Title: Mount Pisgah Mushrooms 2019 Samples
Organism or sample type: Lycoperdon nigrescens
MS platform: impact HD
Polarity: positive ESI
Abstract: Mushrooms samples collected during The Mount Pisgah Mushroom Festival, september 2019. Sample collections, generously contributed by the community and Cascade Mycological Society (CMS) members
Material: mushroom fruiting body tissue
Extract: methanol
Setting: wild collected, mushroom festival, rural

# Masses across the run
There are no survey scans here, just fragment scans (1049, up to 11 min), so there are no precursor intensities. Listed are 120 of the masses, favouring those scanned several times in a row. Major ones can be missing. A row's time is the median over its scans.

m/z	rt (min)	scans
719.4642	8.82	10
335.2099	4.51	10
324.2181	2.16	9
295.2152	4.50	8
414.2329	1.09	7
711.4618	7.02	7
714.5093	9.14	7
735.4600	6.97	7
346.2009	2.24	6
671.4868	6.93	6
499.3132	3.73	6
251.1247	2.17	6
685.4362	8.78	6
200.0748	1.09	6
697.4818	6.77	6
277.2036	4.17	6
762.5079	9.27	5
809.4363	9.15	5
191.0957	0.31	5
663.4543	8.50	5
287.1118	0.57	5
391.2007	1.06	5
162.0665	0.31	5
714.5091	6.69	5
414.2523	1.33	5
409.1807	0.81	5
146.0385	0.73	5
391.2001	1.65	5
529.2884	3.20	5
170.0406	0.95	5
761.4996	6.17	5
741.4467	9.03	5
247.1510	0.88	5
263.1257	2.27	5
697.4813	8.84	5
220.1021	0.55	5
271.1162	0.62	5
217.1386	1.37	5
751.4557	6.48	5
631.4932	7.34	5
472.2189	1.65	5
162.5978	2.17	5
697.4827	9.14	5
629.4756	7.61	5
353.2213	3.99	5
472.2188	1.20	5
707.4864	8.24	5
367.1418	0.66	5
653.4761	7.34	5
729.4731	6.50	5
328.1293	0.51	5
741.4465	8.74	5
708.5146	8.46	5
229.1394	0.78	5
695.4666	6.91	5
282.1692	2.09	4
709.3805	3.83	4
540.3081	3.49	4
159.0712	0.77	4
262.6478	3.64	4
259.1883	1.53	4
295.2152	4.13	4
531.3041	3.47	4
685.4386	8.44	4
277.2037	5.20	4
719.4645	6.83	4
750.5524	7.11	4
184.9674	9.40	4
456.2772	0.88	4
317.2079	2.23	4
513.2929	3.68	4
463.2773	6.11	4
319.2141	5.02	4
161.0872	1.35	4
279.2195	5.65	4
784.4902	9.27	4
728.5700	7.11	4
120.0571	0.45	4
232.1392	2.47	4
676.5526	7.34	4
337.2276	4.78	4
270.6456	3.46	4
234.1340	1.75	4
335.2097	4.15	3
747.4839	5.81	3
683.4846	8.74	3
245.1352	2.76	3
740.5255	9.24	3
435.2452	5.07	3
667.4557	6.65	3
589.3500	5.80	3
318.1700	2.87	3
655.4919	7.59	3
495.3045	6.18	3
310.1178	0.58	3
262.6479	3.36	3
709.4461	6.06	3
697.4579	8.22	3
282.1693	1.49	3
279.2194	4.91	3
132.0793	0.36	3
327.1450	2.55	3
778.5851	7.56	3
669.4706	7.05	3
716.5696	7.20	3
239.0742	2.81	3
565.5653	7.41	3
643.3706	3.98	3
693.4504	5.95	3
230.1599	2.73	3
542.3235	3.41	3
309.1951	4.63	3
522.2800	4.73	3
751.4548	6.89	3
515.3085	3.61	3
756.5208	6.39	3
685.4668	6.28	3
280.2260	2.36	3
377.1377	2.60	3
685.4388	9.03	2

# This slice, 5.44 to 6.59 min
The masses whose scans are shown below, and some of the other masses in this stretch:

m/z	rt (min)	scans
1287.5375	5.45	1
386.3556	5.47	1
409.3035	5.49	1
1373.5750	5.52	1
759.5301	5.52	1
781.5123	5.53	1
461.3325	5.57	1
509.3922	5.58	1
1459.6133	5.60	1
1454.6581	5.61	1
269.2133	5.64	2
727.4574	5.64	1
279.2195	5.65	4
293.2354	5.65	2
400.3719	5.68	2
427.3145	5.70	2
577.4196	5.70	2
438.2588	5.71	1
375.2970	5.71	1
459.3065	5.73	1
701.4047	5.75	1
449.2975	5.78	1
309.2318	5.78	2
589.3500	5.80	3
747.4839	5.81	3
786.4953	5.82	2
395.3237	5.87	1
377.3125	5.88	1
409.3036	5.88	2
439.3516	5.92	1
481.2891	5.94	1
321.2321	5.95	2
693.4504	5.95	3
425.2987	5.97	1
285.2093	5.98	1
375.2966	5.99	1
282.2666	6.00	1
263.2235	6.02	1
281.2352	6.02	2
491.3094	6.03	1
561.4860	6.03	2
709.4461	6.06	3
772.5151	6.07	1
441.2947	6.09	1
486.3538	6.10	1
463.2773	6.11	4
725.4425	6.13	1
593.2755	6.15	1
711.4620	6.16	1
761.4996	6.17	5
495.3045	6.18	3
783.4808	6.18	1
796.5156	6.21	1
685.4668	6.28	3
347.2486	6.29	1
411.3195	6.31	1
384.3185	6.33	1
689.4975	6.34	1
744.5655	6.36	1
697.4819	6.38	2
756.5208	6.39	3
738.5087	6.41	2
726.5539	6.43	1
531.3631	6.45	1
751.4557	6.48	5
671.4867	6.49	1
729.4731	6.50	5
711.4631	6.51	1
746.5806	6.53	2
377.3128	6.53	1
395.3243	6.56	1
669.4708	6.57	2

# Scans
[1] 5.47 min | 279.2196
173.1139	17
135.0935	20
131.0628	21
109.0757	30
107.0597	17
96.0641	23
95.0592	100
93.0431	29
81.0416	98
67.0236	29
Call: No formula scored well. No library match.

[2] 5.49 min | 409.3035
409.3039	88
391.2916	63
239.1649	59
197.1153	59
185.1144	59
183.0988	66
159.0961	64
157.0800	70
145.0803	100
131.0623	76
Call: Mass differences fit H2O to 391.2916. No formula scored well. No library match.

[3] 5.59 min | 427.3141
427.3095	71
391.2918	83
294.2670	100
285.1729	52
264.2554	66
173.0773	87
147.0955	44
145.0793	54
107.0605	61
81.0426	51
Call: Mass differences fit 2 H2O to 391.2918. Fragments with one fitting formula: 107.0605 C6H7N2+. No formula scored well. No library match.

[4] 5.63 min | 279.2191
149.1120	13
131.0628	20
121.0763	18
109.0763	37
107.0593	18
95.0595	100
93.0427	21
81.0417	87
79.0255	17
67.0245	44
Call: Fragments with one fitting formula: 121.0763 C7H9N2+, 109.0763 C6H9N2+. No formula scored well. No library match.

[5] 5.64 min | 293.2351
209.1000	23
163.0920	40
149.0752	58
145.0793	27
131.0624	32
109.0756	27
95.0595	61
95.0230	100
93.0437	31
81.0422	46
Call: Fragments with one fitting formula: 109.0756 C6H9N2+. No formula scored well. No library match.

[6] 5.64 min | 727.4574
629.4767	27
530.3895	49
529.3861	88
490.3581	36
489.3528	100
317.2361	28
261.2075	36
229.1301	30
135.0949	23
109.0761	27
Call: Mass differences fit H3PO4 to 629.4767. Fragments with one fitting formula: 109.0761 C6H9N2+. No formula scored well. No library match.

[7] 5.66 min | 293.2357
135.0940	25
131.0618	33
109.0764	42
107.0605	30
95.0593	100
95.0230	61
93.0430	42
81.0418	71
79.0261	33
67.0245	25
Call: Fragments with one fitting formula: 109.0764 C6H9N2+. No formula scored well. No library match.

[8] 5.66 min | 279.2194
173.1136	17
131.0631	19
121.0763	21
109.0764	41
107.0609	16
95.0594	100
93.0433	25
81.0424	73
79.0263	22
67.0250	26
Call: Fragments with one fitting formula: 121.0763 C7H9N2+, 109.0764 C6H9N2+. No formula scored well. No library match.

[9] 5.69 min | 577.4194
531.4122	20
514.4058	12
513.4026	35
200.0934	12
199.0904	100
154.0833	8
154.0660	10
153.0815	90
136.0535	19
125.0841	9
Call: Mass differences fit CH2O2 to 531.4122, CH2O2 + H2O to 513.4026. Fragments with one fitting formula: 154.0660 C11H8N+. No formula scored well. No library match.

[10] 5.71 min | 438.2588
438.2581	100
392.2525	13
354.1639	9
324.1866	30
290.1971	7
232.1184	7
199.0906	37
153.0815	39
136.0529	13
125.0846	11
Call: Mass differences fit CH2O2 to 392.2525. No formula scored well. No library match.

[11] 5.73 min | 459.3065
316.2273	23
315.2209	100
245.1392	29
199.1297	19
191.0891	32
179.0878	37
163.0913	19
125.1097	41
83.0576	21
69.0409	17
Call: No formula scored well. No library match.

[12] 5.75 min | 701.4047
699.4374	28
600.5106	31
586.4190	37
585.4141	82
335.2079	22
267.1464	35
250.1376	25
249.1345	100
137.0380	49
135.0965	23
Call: No formula scored well. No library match.

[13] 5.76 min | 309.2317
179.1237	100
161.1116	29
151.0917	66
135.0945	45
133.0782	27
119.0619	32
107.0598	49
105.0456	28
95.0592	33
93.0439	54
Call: Fragments with one fitting formula: 107.0598 C6H7N2+, 93.0439 C5H5N2+. No formula scored well. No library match.

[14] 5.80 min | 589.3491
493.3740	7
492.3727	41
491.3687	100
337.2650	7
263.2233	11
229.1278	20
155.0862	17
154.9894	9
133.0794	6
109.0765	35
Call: Best ion formula, uncertain: C30H54O9P+. Another ion of the same compound would help confirm this.

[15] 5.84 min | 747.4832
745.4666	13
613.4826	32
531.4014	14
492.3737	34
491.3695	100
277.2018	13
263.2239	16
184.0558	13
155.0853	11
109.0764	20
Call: Fragments with one fitting formula: 155.0853 C12H11+, 109.0764 C6H9N2+. No formula scored well. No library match.

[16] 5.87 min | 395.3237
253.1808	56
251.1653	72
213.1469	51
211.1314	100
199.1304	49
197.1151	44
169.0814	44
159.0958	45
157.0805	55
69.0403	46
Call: No formula scored well. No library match.

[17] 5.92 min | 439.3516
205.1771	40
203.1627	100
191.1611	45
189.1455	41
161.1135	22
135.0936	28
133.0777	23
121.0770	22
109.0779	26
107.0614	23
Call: No formula scored well. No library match.

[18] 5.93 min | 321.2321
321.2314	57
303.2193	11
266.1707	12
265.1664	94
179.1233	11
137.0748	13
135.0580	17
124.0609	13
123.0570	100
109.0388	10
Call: Fragments with one fitting formula: 109.0388 C5H5N2O+. No formula scored well. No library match.

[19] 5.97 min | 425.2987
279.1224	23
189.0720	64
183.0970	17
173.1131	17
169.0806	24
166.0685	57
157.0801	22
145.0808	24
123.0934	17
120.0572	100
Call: No formula scored well. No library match.

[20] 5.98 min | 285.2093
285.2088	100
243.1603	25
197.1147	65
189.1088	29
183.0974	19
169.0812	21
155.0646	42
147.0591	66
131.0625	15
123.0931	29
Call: No formula scored well. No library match.

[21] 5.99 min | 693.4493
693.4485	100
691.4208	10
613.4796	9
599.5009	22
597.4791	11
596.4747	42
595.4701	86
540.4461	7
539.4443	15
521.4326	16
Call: Best ion formula, uncertain: C39H66O8P+. This scan alone may not settle the call.

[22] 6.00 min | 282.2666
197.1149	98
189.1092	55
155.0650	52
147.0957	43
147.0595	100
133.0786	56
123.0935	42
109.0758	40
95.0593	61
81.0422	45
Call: Fragments with one fitting formula: 109.0758 C6H9N2+. No formula scored well. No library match.

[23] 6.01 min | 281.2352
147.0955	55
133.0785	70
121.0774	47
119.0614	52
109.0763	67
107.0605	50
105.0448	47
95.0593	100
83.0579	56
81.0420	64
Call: Fragments with one fitting formula: 109.0763 C6H9N2+, 107.0605 C6H7N2+. No formula scored well. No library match.

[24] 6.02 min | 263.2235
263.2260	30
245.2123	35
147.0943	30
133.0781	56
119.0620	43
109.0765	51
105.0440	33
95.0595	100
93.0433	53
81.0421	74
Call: Best ion formula, uncertain: C14H31O4+. Possibly formed in the source. Much of the strong signal is not assigned to this ion.

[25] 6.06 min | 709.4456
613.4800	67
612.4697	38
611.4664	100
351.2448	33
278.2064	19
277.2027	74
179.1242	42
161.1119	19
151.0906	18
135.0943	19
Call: Mass differences fit H3PO4 to 611.4664. No formula scored well. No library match.

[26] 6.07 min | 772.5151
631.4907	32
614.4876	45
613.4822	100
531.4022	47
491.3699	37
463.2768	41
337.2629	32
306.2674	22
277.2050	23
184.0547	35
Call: Best ion formula, uncertain: C41H75NO10P+. Confidence 0.90. Likely class: Glycerophospholipids.
Assigned peaks:
- 631.4907 = C39H67O6+
- 531.4022 = C33H55O5+
- 337.2629 = C20H35NO3+•
- 277.2050 = C17H27NO2+•

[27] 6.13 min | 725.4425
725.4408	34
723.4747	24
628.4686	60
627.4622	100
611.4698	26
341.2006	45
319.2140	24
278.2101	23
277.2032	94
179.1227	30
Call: Mass differences fit H3PO4 to 627.4622. No formula scored well. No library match.

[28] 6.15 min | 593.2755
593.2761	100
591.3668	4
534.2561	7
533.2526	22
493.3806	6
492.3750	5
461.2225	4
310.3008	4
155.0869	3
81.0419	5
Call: Mass differences fit C2H4O2 to 533.2526. No formula scored well. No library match.

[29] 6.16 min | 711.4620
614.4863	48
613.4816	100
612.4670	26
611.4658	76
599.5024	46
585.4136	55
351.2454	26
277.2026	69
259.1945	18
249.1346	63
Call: Tentatively the lipid PA 36:5;O (C39H67O9P, [M+H]+).

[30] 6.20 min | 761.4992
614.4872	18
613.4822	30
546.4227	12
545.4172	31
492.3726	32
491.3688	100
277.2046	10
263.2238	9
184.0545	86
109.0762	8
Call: Fragments with one fitting formula: 109.0762 C6H9N2+. No formula scored well. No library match.

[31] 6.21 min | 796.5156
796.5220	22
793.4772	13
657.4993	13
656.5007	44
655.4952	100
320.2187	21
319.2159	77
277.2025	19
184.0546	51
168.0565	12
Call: Tentatively the lipid PE 38:6;O2 (C43H74NO10P, [M+H]+). This scan alone may not settle the call. Confidence 0.68.
Assigned peaks:
- 655.4952 = C41H67O6+
- 319.2159 = C19H29NO3+•
- 277.2025 = C14H29O5+

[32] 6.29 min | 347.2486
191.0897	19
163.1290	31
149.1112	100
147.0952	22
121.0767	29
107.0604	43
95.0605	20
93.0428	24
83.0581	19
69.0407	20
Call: Fragments with one fitting formula: 107.0604 C6H7N2+, 95.0605 C5H7N2+. No formula scored well. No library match.

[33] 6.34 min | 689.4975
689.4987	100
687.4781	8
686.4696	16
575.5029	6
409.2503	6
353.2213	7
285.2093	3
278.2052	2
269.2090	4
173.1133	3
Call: No formula scored well. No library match.

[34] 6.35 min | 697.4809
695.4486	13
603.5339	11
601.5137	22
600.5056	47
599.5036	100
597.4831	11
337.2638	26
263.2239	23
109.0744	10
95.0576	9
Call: C39H70O8P+; most likely C39H69O8P as [M+H]+. No structure assigned.

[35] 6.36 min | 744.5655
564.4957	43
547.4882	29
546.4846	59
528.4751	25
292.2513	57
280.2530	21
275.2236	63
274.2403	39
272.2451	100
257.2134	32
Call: Best ion formula, uncertain: C41H78NO10+.

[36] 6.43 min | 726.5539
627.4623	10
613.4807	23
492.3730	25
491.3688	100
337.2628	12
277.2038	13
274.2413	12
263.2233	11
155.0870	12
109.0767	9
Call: Best ion formula, uncertain: C41H76NO9+. This scan alone may not settle the call.

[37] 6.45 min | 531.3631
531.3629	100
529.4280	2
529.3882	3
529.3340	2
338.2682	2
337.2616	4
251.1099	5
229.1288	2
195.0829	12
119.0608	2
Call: Fragments with one fitting formula: 119.0608 C7H7N2+. No formula scored well. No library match.

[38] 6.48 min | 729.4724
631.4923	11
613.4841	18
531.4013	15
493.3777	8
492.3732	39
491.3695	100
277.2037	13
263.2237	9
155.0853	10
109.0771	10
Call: Best ion formula, uncertain: C39H70O10P+. Another ion of the same compound would help confirm this.

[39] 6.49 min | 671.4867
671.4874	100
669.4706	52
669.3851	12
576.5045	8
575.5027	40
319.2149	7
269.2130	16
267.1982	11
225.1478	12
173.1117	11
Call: Best ion formula, uncertain: C39H68NaO7+. This spectrum alone may not be enough to confirm it.

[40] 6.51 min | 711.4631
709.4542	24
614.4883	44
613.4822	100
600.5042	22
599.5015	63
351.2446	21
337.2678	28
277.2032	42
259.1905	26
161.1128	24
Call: Mass differences fit H3PO4 to 613.4822. No formula scored well. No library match.

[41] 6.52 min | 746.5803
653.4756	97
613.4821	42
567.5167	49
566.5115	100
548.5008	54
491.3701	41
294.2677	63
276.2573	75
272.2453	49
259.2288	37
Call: Best ion formula, uncertain: C41H80NO10+.

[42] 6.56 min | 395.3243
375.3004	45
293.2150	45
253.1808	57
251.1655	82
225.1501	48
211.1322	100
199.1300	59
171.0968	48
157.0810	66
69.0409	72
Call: No formula scored well. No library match.

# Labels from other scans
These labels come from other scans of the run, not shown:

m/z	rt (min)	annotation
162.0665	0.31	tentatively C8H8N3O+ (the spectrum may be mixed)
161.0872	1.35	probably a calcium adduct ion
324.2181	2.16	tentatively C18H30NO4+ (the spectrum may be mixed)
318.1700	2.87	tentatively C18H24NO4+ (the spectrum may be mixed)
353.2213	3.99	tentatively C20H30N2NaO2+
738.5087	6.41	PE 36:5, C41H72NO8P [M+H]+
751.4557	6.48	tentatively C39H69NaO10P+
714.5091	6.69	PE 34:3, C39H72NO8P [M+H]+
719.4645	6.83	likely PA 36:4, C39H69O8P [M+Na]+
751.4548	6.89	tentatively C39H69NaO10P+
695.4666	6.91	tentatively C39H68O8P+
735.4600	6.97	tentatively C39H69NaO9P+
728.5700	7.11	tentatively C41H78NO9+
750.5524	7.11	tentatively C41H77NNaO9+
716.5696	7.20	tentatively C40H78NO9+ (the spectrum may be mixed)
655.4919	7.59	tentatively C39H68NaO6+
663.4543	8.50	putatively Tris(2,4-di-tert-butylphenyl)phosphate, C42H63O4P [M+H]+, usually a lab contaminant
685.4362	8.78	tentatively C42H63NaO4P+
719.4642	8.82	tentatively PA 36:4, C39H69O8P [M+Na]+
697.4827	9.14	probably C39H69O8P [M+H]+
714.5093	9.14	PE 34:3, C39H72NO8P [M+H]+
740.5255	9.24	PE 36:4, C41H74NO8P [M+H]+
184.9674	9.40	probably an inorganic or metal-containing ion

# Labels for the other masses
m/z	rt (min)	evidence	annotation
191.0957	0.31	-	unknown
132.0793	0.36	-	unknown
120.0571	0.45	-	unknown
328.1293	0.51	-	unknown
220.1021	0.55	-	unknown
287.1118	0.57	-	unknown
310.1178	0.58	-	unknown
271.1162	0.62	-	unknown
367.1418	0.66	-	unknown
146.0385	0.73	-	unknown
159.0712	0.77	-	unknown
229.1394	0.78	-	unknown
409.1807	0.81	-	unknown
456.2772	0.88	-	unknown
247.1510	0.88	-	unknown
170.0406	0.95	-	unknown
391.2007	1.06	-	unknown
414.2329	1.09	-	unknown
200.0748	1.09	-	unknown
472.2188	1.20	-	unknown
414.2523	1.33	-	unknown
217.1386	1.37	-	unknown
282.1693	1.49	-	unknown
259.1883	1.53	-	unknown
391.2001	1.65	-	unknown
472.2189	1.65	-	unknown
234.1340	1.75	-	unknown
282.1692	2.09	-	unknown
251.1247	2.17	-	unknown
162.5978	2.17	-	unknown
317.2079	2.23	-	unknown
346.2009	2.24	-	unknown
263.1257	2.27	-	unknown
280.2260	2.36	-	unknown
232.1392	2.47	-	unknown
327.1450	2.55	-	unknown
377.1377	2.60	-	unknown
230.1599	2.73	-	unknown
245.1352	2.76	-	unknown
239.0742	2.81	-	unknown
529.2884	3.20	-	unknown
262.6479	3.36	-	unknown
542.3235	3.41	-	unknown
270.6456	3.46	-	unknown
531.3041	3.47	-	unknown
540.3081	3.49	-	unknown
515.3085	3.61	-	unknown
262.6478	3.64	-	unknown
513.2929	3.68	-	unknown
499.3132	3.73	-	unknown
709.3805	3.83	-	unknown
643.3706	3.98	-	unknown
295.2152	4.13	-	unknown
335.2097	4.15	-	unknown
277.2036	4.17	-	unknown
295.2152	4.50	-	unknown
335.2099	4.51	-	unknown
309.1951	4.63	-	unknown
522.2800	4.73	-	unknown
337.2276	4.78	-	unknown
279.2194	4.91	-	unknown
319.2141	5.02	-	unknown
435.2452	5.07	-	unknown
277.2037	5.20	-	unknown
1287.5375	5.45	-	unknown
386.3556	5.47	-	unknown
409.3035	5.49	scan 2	unknown
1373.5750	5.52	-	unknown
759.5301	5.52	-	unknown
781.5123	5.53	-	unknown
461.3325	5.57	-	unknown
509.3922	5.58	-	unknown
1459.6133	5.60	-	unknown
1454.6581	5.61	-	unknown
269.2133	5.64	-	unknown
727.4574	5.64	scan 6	unknown
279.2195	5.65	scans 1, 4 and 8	unknown
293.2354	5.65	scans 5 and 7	unknown
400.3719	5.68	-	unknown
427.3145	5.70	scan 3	unknown
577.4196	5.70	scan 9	unknown
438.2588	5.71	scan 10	unknown
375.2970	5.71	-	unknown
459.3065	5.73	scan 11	unknown
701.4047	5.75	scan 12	unknown
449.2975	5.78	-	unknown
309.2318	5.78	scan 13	unknown
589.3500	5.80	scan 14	tentatively C30H54O9P+
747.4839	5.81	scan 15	unknown
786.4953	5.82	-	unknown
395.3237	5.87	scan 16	unknown
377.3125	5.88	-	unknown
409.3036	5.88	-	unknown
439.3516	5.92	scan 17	unknown
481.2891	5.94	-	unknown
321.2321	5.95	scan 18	unknown
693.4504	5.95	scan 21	tentatively C39H66O8P+
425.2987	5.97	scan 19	unknown
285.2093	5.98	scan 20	unknown
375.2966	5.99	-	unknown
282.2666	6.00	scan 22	unknown
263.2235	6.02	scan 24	tentatively C14H31O4+ (the spectrum may be mixed)
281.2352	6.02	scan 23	unknown
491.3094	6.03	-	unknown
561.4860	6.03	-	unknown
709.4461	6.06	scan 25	unknown
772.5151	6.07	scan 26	tentatively C41H75NO10P+
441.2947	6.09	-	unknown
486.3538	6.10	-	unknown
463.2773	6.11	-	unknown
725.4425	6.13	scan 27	unknown
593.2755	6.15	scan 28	unknown
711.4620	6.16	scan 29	tentatively PA 36:5;O, C39H67O9P [M+H]+
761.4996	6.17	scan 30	unknown
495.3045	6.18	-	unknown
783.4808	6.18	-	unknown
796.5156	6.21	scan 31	tentatively PE 38:6;O2, C43H74NO10P [M+H]+
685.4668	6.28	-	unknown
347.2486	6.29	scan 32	unknown
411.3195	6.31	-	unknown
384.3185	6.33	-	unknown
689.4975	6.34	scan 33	unknown
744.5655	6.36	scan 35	tentatively C41H78NO10+
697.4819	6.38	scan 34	probably C39H69O8P [M+H]+
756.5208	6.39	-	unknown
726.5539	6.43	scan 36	tentatively C41H76NO9+
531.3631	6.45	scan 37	unknown
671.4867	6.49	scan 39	tentatively C39H68NaO7+
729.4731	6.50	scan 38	tentatively C39H70O10P+
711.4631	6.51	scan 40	unknown
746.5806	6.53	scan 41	tentatively C41H80NO10+
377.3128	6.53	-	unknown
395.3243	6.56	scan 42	unknown
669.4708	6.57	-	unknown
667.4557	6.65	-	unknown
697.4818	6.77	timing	probably [M+H]+ of the molecule that gives 719.4645 (likely PA 36:4)
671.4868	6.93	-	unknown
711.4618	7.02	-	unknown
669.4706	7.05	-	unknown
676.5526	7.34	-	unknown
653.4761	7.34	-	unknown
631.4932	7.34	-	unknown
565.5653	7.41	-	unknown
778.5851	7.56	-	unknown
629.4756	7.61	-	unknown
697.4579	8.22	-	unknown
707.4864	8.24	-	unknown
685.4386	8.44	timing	probably [M+Na]+ of the molecule that gives 663.4543 (putatively Tris(2,4-di-tert-butylphenyl)phosphate), usually a lab contaminant
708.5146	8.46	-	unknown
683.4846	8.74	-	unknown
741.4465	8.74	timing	probably [M+2Na-H]+ of the molecule that gives 719.4642 (tentatively PA 36:4)
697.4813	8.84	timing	probably [M+H]+ of the molecule that gives 719.4642 (tentatively PA 36:4)
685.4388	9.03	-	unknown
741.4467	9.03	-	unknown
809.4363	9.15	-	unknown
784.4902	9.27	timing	probably [M+2Na-H]+ of the molecule that gives 740.5255 (PE 36:4)
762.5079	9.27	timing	probably [M+Na]+ of the molecule that gives 740.5255 (PE 36:4)

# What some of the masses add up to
- At 6.83 min, 2 masses probably come from one molecule, likely PA 36:4 (C39H69O8P): 719.4645 [M+Na]+ and 697.4818 [M+H]+.
- At 8.50 min, 2 masses probably come from one molecule, putatively Tris(2,4-di-tert-butylphenyl)phosphate (C42H63O4P), usually a lab contaminant: 663.4543 [M+H]+ and 685.4386 [M+Na]+.
- At 8.82 min, 3 masses probably come from one molecule, tentatively PA 36:4 (C39H69O8P): 719.4642 [M+Na]+, 697.4813 [M+H]+ and 741.4465 [M+2Na-H]+.
- At 9.24 min, 3 masses probably come from one molecule, PE 36:4 (C41H74NO8P): 740.5255 [M+H]+, 762.5079 [M+Na]+ and 784.4902 [M+2Na-H]+.